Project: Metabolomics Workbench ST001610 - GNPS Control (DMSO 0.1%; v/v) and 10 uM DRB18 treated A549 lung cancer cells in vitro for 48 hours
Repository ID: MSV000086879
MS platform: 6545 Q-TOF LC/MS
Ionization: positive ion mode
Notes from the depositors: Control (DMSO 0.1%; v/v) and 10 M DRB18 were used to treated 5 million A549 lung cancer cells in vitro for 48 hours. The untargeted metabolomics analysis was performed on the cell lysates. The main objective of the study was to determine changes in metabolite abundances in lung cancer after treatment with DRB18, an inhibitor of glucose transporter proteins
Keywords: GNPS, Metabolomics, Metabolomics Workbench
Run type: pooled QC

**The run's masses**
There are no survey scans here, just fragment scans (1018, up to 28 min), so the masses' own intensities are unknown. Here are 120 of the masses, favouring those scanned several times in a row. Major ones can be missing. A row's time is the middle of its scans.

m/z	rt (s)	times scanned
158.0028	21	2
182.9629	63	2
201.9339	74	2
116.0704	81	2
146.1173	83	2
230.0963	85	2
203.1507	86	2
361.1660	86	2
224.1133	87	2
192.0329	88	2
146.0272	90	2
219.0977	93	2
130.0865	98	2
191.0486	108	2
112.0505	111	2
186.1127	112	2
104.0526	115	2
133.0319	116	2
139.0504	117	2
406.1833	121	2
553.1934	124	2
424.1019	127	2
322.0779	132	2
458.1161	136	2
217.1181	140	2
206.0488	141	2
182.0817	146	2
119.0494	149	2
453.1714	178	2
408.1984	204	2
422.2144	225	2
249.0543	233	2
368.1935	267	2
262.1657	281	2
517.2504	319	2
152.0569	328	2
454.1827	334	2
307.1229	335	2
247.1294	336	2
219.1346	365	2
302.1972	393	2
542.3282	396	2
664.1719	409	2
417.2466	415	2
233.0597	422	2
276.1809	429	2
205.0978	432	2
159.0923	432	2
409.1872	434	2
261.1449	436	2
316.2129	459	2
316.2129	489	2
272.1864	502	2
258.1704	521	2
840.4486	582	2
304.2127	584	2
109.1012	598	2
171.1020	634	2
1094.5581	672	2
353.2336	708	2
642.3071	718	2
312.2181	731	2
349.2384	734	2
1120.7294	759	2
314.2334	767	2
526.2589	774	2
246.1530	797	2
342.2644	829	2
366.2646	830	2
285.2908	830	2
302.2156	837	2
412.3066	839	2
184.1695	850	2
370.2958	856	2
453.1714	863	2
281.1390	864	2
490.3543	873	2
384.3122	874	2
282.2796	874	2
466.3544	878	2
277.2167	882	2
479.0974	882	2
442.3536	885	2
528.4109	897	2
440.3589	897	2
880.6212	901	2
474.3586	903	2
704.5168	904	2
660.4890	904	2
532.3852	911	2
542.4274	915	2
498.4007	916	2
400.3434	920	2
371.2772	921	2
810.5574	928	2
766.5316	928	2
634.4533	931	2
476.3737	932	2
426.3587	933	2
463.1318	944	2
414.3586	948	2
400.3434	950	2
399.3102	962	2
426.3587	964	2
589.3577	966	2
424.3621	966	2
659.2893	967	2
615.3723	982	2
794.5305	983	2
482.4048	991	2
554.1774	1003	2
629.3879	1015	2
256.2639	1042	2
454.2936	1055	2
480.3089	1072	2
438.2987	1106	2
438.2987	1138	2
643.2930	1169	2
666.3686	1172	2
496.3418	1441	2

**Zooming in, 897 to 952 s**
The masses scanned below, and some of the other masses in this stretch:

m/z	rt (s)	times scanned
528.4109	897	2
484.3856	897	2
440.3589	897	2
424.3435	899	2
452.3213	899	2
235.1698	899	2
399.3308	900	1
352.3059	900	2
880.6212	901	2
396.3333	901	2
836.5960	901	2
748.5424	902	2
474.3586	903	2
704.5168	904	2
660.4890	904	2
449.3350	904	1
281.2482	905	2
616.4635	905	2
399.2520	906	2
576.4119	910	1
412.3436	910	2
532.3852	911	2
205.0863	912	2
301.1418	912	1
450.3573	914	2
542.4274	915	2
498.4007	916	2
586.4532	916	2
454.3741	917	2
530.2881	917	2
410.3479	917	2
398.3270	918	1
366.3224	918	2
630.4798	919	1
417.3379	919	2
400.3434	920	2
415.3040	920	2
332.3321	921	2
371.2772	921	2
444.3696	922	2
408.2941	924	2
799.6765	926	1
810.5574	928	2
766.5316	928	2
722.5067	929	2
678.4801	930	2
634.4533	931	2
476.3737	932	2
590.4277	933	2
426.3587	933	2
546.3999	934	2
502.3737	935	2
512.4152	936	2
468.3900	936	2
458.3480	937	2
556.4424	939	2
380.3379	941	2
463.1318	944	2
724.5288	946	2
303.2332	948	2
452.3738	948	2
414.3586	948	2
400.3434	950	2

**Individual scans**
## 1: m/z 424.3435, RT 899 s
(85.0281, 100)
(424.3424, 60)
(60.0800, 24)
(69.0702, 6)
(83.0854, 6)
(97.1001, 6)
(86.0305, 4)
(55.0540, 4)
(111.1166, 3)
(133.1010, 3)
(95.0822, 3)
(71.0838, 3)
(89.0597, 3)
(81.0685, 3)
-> Composition C25H46NO4+; not identified further. (p = 1.00)

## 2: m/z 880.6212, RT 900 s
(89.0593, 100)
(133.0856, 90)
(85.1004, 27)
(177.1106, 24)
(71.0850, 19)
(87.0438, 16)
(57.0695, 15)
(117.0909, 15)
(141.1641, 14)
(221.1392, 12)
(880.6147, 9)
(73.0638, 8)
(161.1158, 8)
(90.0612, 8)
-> Fragments: 133.0856 C6H13O3+, 89.0593 C4H9O2+, 87.0438 C4H7O2+, 85.1004 C6H13+, 71.0850 C5H11+, 57.0695 C4H9+. C42H90NO17+; most likely C42H86O17 as [M+NH4]+. No structure assigned. (p = 0.91)

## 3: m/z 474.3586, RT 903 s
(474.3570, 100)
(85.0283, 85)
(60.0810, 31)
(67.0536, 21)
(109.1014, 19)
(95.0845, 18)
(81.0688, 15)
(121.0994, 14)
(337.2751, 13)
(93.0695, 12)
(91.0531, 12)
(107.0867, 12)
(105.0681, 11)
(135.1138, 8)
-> Composition C29H48NO4+; not identified further. (p = 1.00)

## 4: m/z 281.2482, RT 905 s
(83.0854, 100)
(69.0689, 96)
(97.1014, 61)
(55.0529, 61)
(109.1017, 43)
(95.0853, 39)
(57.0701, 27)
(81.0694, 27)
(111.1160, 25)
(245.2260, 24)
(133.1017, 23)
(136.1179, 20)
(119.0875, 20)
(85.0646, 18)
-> Fragment formulas: 109.1017 C8H13+, 97.1014 C7H13+, 83.0854 C6H11+, 69.0689 C5H9+. Composition C18H33O2+; not identified further. (p = 1.00) Class: Fatty Acyls.

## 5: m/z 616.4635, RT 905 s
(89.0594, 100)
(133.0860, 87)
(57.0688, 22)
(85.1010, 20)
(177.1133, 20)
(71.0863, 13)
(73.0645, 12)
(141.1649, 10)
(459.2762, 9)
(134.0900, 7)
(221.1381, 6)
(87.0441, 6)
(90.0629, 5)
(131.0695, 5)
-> Level 3: related to the [M+NH4]+ ion of Polidocanol, CCCCCCCCCCCCOCCOCCOCCOCCOCCOCCOCCOCCOCCO, with +O (+15.9949 Da). So [M+NH4]+ of C30H62O11. Probably an extra oxygen (hydroxylated or oxidized form); the site is not known. The link is tentative.

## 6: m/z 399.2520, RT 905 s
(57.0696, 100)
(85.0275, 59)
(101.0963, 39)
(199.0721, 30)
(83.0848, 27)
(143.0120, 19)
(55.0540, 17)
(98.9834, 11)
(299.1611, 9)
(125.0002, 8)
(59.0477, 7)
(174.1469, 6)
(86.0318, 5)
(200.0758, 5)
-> Assigned product ions: 101.0963 C6H13O+, 57.0696 C4H9+. Level 3: C18H39O7P | [M+H]+ | Tri(butoxyethyl)phosphate or isomer | CCCCOCCOP(=O)(OCCOCCCC)OCCOCCCC

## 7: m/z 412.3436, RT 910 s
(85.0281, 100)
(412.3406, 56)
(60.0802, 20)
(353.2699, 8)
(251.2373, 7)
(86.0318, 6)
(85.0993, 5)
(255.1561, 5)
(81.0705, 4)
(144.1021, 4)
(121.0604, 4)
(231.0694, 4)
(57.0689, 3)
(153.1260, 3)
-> Peaks explained: 85.0281 C4H5O2+, 60.0802 C3H10N+. Level 3: CAR 17:1 | C24H45NO4 | [M+H]+. The chain is known only by its carbons and double bonds.

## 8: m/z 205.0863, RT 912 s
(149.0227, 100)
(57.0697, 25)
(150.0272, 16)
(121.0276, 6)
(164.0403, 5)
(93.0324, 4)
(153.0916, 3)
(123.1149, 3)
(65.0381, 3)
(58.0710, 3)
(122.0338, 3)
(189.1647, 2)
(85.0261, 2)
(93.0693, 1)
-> Composition C12H13O3+; not identified further. (p = 1.00)

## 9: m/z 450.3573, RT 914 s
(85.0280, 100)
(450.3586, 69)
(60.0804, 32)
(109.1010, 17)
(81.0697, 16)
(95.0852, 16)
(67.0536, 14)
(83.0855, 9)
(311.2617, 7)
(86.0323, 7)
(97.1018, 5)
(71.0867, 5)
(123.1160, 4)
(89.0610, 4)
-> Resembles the [M+H]+ spectrum of CAR 20:4 (m/z 448.3421); the precursor differs by +H2. Formula C27H47NO4, [M+H]+. The formula is firmer than the structure.

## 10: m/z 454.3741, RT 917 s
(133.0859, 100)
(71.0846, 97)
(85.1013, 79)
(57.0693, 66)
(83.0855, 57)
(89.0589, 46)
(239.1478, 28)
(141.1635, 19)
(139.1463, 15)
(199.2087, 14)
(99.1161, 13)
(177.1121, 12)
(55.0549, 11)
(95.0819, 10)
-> C23H52NO7+; most likely C23H48O7 as [M+NH4]+. No structure assigned. (p = 0.96).
Chance of each structure for C23H48O7 [M+NH4]+:
0.17 CCCCCCCCCCOCC(C)OCCOCCOCCOCCOCCO (in silico)
0.83 not listed

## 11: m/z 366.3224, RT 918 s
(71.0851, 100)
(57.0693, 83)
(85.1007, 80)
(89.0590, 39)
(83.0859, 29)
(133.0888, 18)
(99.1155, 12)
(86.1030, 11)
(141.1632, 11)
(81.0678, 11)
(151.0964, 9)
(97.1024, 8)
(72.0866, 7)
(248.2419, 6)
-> Assigned product ions: 85.1007 C6H13+, 83.0859 C6H11+, 71.0851 C5H11+, 57.0693 C4H9+. C19H44NO5+; most likely C19H40O5 as [M+NH4]+. No structure assigned. (p = 0.97). Class: Organooxygen compounds.
Chance of each structure for C19H40O5 [M+NH4]+:
0.11 2-[2-[2-(2-undecoxyethoxy)ethoxy]ethoxy]ethanol, CCCCCCCCCCCOCCOCCOCCOCCO
0.06 CCCCCCCCCCOCC(C)OCCOCCOCCO (in silico)
0.05 2-[2-[2-[2-(3-methyldecoxy)ethoxy]ethoxy]ethoxy]ethanol, CCCCCCCC(C)CCOCCOCCOCCOCCO
0.04 2-[2-[2-[2-(4-methyldecoxy)ethoxy]ethoxy]ethoxy]ethanol, CCCCCCC(C)CCCOCCOCCOCCOCCO
0.74 not listed

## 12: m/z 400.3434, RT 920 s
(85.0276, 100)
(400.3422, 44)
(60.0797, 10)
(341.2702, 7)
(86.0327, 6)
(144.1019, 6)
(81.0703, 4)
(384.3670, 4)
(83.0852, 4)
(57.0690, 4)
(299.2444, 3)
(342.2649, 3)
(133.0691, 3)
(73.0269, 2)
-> CAR 16:0, C23H45NO4, [M+H]+; acylcarnitine by its class-specific fragments.

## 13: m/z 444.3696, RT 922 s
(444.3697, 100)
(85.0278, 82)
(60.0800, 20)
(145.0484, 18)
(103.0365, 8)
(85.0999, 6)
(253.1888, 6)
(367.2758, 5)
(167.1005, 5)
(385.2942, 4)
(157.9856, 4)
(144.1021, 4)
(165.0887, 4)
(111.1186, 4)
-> Assigned ions: 85.0278 C4H5O2+, 60.0800 C3H10N+. Lipid: CAR 18:0;O (C25H49NO5, [M+H]+).

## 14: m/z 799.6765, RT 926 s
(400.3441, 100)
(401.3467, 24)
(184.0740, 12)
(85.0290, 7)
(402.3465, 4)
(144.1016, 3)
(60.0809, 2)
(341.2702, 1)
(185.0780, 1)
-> Composition C46H91N2O8+; not identified further. (p = 0.98)

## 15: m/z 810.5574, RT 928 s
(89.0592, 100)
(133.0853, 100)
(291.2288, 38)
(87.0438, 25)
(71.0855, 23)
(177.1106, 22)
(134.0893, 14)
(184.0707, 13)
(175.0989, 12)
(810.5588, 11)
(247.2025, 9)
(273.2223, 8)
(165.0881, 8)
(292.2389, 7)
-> [M+NH4]+ of C41H76O14; a weak lead is CCCCCCCCCc1ccc(OCCOCCOCCOCCOCCOCCOCCOCCOCCOCCOCCOCCOCCO)cc1 or something close to it. (p = 0.52).
Chance of each structure for C41H76O14 [M+NH4]+:
0.23 CCCCCCCCCc1ccc(OCCOCCOCCOCCOCCOCCOCCOCCOCCOCCOCCOCCOCCO)cc1
0.05 CCCCCCC(C)(C)c1ccc(OCCOCCOCCOCCOCCOCCOCCOCCOCCOCCOCCOCCOCCO)cc1
0.05 CCC(C)CCC(CC)c1ccc(OCCOCCOCCOCCOCCOCCOCCOCCOCCOCCOCCOCCOCCO)cc1
0.03 CCCCCC(C)(CC)c1ccc(OCCOCCOCCOCCOCCOCCOCCOCCOCCOCCOCCOCCOCCO)cc1
0.64 not listed

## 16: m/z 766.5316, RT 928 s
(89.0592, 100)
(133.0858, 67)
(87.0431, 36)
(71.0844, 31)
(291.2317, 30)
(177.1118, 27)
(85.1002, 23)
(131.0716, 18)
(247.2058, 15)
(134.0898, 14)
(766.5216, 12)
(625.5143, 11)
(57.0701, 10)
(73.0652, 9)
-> Assigned ions: 291.2317 C19H31O2+, 133.0858 C6H13O3+, 89.0592 C4H9O2+, 87.0431 C4H7O2+. Composition C39H76NO13+; not identified further. (p = 0.94)

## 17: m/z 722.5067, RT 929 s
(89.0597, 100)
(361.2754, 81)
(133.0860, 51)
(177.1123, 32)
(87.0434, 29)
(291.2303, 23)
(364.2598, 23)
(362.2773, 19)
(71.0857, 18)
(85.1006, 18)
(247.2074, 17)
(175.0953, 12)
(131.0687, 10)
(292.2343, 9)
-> Composition C37H72NO12+; not identified further. (p = 0.97) Class: Phenol ethers.

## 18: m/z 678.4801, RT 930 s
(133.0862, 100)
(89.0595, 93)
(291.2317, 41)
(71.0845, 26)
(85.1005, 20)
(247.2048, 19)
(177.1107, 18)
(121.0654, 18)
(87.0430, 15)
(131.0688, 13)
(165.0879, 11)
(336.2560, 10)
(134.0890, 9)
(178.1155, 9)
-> [M+NH4]+ of C35H64O11; a weak lead is CCCCCCCCCc1ccc(OCCOCCOCCOCCOCCOCCOCCOCCOCCOCCO)cc1 or something close to it. (p = 0.52).
Chance of each structure for C35H64O11 [M+NH4]+:
0.17 CCCCCCCCCc1ccc(OCCOCCOCCOCCOCCOCCOCCOCCOCCOCCO)cc1
0.14 CCCCCCC(C)(C)c1ccc(OCCOCCOCCOCCOCCOCCOCCOCCOCCOCCO)cc1
0.06 CC(C)CC(C)CC(C)c1ccc(OCCOCCOCCOCCOCCOCCOCCOCCOCCOCCO)cc1
0.63 not listed

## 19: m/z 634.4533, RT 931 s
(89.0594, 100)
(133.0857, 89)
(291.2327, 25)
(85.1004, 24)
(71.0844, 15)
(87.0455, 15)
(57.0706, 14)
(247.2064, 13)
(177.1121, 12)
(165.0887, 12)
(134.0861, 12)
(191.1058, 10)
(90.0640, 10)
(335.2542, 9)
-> Peaks explained: 291.2327 C19H31O2+, 133.0857 C6H13O3+, 89.0594 C4H9O2+. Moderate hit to Nonoxynol-9, CCCCCCCCCc1ccc(OCCOCCOCCOCCOCCOCCOCCOCCOCCO)cc1; C33H60O10 as [M+NH4]+. The formula is firmer than the structure.

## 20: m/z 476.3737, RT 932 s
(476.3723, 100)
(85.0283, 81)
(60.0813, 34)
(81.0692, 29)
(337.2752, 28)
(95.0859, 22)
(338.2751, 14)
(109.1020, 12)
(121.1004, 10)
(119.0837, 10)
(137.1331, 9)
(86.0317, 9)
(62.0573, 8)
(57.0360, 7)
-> Fragments: 85.0283 C4H5O2+, 81.0692 C6H9+, 60.0813 C3H10N+. Level 3: CAR 22:4 | C29H49NO4 | [M+H]+.

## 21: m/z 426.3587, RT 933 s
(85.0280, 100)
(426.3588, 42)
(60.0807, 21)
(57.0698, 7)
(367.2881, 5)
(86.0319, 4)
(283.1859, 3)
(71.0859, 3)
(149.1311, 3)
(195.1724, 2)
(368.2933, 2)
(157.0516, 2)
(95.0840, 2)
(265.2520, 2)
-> Assigned product ions: 85.0280 C4H5O2+, 60.0807 C3H10N+, 57.0698 C4H9+. Composition C25H48NO4+; not identified further. (p = 1.00)

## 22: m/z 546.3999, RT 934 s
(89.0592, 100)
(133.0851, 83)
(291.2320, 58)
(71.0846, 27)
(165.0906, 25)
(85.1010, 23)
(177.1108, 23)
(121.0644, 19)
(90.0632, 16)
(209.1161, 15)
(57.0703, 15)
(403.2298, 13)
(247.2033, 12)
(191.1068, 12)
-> [M+NH4]+ of C29H52O8; a weak lead is CCCCCCCCCc1ccc(OCCOCCOCCOCCOCCOCCOCCO)cc1 or something close to it. (p = 0.52). Class: Benzene and substituted derivatives.
Chance of each structure for C29H52O8 [M+NH4]+:
0.22 CCCCCCCCCc1ccc(OCCOCCOCCOCCOCCOCCOCCO)cc1
0.18 CCCCCCC(C)(C)c1ccc(OCCOCCOCCOCCOCCOCCOCCO)cc1
0.60 not listed

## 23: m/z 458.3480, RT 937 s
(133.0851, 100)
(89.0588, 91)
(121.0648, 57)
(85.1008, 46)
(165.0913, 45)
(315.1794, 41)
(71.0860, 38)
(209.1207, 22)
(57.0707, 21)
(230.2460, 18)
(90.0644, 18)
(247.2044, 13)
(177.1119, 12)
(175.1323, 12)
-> Peaks explained: 315.1794 C16H27O6+, 165.0913 C10H13O2+, 121.0648 C8H9O+, 85.1008 C6H13+, 71.0860 C5H11+, 57.0707 C4H9+. Composition C25H48NO6+; not identified further. (p = 1.00)

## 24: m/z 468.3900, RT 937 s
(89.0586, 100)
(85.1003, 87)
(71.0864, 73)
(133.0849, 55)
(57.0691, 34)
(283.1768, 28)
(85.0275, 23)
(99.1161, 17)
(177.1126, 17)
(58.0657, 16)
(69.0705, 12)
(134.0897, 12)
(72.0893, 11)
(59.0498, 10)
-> Assigned ions: 85.1003 C6H13+, 71.0864 C5H11+, 57.0691 C4H9+. [M+NH4]+ of C24H50O7; a weak lead is Hexaethylene glycol monododecyl ether, CCCCCCCCCCCCOCCOCCOCCOCCOCCOCCO or something close to it. (p = 0.52).
Chance of each structure for C24H50O7 [M+NH4]+:
0.33 Hexaethylene glycol monododecyl ether, CCCCCCCCCCCCOCCOCCOCCOCCOCCOCCO
0.67 not listed

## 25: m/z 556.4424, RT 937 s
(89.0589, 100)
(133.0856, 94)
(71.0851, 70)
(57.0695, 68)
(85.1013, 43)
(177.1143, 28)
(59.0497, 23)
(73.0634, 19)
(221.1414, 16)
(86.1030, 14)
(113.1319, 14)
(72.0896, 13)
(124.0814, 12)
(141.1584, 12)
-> Composition C28H62NO9+; not identified further. (p = 1.00)

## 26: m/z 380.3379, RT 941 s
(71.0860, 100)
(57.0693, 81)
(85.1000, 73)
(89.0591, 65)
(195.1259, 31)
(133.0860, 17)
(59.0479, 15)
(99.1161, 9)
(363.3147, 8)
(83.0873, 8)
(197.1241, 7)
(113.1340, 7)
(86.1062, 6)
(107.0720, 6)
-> [M+NH4]+ of C20H42O5; a weak lead is 3,6,9,12-Tetraoxatetracosan-1-ol, CCCCCCCCCCCCOCCOCCOCCOCCO or something close to it. (p = 0.54) Class: Organooxygen compounds.

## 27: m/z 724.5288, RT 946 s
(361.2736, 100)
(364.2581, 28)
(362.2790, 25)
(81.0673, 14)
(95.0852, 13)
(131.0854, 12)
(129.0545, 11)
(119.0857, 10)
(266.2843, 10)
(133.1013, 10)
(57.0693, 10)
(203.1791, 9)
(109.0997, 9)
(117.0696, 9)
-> C41H75NO7P+; most likely C41H74NO7P as [M+H]+. No structure assigned. (p = 0.85)

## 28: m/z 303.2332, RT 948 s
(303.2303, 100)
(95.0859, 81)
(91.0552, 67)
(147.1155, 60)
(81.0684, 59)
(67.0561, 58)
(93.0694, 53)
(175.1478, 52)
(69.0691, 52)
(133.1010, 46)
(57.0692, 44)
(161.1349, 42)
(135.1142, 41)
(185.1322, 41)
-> Composition C20H31O2+; not identified further.

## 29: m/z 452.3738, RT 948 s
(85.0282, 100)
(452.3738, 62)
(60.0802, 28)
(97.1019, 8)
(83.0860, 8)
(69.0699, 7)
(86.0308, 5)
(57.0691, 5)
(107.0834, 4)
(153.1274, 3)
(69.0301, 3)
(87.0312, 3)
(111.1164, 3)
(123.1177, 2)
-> Composition C27H50NO4+; not identified further. (p = 1.00) Class: Fatty Acyls.

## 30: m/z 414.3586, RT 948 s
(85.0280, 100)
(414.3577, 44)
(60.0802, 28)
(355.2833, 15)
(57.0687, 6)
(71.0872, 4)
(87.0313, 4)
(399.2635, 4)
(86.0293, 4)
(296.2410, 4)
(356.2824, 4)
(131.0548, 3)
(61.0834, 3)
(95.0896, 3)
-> Lipid: CAR 17:0 (C24H47NO4, [M+H]+).

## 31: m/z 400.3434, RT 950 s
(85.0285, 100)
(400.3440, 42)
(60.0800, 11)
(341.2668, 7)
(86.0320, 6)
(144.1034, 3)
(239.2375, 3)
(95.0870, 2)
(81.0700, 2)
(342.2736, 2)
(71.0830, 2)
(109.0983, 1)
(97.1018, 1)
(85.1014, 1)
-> Assigned ions: 341.2668 C20H37O4+, 85.0285 C4H5O2+, 60.0800 C3H10N+. Composition C23H46NO4+; not identified further. (p = 1.00)

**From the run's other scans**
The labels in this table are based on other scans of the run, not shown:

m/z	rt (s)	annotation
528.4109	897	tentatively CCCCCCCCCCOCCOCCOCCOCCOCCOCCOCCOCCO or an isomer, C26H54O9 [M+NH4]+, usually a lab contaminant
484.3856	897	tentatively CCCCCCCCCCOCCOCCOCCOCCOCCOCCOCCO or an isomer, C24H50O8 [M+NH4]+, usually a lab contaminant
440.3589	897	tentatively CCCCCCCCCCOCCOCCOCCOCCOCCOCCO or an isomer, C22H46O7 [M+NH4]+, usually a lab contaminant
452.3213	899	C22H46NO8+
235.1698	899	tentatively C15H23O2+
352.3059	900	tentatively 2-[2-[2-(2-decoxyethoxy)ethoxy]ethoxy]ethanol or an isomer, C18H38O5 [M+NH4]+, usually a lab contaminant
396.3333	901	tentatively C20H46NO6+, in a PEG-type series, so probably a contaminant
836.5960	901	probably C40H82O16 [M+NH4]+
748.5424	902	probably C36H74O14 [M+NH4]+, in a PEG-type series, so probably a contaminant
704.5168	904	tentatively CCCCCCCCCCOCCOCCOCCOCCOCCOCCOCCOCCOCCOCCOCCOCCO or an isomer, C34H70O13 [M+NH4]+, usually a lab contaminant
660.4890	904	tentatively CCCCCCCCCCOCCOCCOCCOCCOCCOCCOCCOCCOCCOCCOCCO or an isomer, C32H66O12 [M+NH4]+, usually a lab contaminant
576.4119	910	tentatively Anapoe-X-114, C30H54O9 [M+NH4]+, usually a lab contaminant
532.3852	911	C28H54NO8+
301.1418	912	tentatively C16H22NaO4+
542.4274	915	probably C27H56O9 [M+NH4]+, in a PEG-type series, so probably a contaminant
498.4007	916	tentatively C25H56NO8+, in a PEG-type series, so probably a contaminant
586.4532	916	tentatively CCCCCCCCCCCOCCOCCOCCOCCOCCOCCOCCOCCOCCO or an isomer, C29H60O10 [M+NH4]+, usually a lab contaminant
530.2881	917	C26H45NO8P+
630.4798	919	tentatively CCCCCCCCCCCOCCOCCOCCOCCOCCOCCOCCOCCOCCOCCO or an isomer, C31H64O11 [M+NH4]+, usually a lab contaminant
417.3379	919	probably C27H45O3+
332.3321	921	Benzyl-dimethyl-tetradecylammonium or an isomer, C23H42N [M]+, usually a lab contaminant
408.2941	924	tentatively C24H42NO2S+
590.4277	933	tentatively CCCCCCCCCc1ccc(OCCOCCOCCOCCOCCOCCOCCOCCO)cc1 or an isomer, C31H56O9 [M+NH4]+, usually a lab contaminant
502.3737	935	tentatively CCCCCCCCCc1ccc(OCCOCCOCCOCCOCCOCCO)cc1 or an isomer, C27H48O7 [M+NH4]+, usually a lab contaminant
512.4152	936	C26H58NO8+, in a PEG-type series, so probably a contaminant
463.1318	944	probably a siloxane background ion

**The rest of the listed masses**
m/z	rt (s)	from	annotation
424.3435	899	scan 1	C25H46NO4+
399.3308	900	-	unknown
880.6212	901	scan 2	probably C42H86O17 [M+NH4]+
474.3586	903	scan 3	C29H48NO4+
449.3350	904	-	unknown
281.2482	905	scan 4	C18H33O2+
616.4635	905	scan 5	probably C30H62O11 [M+NH4]+, in a PEG-type series, so probably a contaminant
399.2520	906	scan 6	tentatively Tri(butoxyethyl)phosphate or an isomer, C18H39O7P [M+H]+, usually a lab contaminant
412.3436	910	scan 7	CAR 17:1, C24H45NO4 [M+H]+
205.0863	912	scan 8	C12H13O3+
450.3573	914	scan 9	probably C27H47NO4 [M+H]+
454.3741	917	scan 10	probably C23H48O7 [M+NH4]+, in a PEG-type series, so probably a contaminant
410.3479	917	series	likely an ethoxylated polymer, in a series with steps of C2H4O
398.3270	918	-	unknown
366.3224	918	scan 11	probably C19H40O5 [M+NH4]+, in a PEG-type series, so probably a contaminant
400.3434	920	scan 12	CAR 16:0, C23H45NO4 [M+H]+
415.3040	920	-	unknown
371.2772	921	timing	probably [M+Na]+ of the molecule that gives 366.3224 (C19H40O5), in a PEG-type series, so probably a contaminant
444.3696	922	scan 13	CAR 18:0;O, C25H49NO5 [M+H]+
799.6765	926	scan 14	C46H91N2O8+
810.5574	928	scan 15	tentatively CCCCCCCCCc1ccc(OCCOCCOCCOCCOCCOCCOCCOCCOCCOCCOCCOCCOCCO)cc1 or an isomer, C41H76O14 [M+NH4]+, usually a lab contaminant
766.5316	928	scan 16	C39H76NO13+, in a PEG-type series, so probably a contaminant
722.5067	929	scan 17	C37H72NO12+, in a PEG-type series, so probably a contaminant
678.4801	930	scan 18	tentatively CCCCCCCCCc1ccc(OCCOCCOCCOCCOCCOCCOCCOCCOCCOCCO)cc1 or an isomer, C35H64O11 [M+NH4]+, usually a lab contaminant
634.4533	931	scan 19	tentatively Nonoxynol-9 or an isomer, C33H60O10 [M+NH4]+, usually a lab contaminant
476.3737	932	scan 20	CAR 22:4, C29H49NO4 [M+H]+
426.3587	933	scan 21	C25H48NO4+
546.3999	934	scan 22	tentatively CCCCCCCCCc1ccc(OCCOCCOCCOCCOCCOCCOCCO)cc1 or an isomer, C29H52O8 [M+NH4]+, usually a lab contaminant
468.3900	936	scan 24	tentatively Hexaethylene glycol monododecyl ether or an isomer, C24H50O7 [M+NH4]+, usually a lab contaminant
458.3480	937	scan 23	C25H48NO6+, in a PEG-type series, so probably a contaminant
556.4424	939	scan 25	C28H62NO9+, in a PEG-type series, so probably a contaminant
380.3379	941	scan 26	tentatively 3,6,9,12-Tetraoxatetracosan-1-ol or an isomer, C20H42O5 [M+NH4]+, usually a lab contaminant
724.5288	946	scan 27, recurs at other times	probably C41H74NO7P [M+H]+ (perhaps background, or a peak's tail)
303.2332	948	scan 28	probably C20H31O2+
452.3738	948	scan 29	C27H50NO4+
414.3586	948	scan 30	CAR 17:0, C24H47NO4 [M+H]+
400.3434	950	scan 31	C23H46NO4+

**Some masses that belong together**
- At 918 s, 2 masses probably come from one molecule, C19H40O5, in a PEG-type series, so probably a contaminant: 366.3224 [M+NH4]+ and 371.2772 [M+Na]+.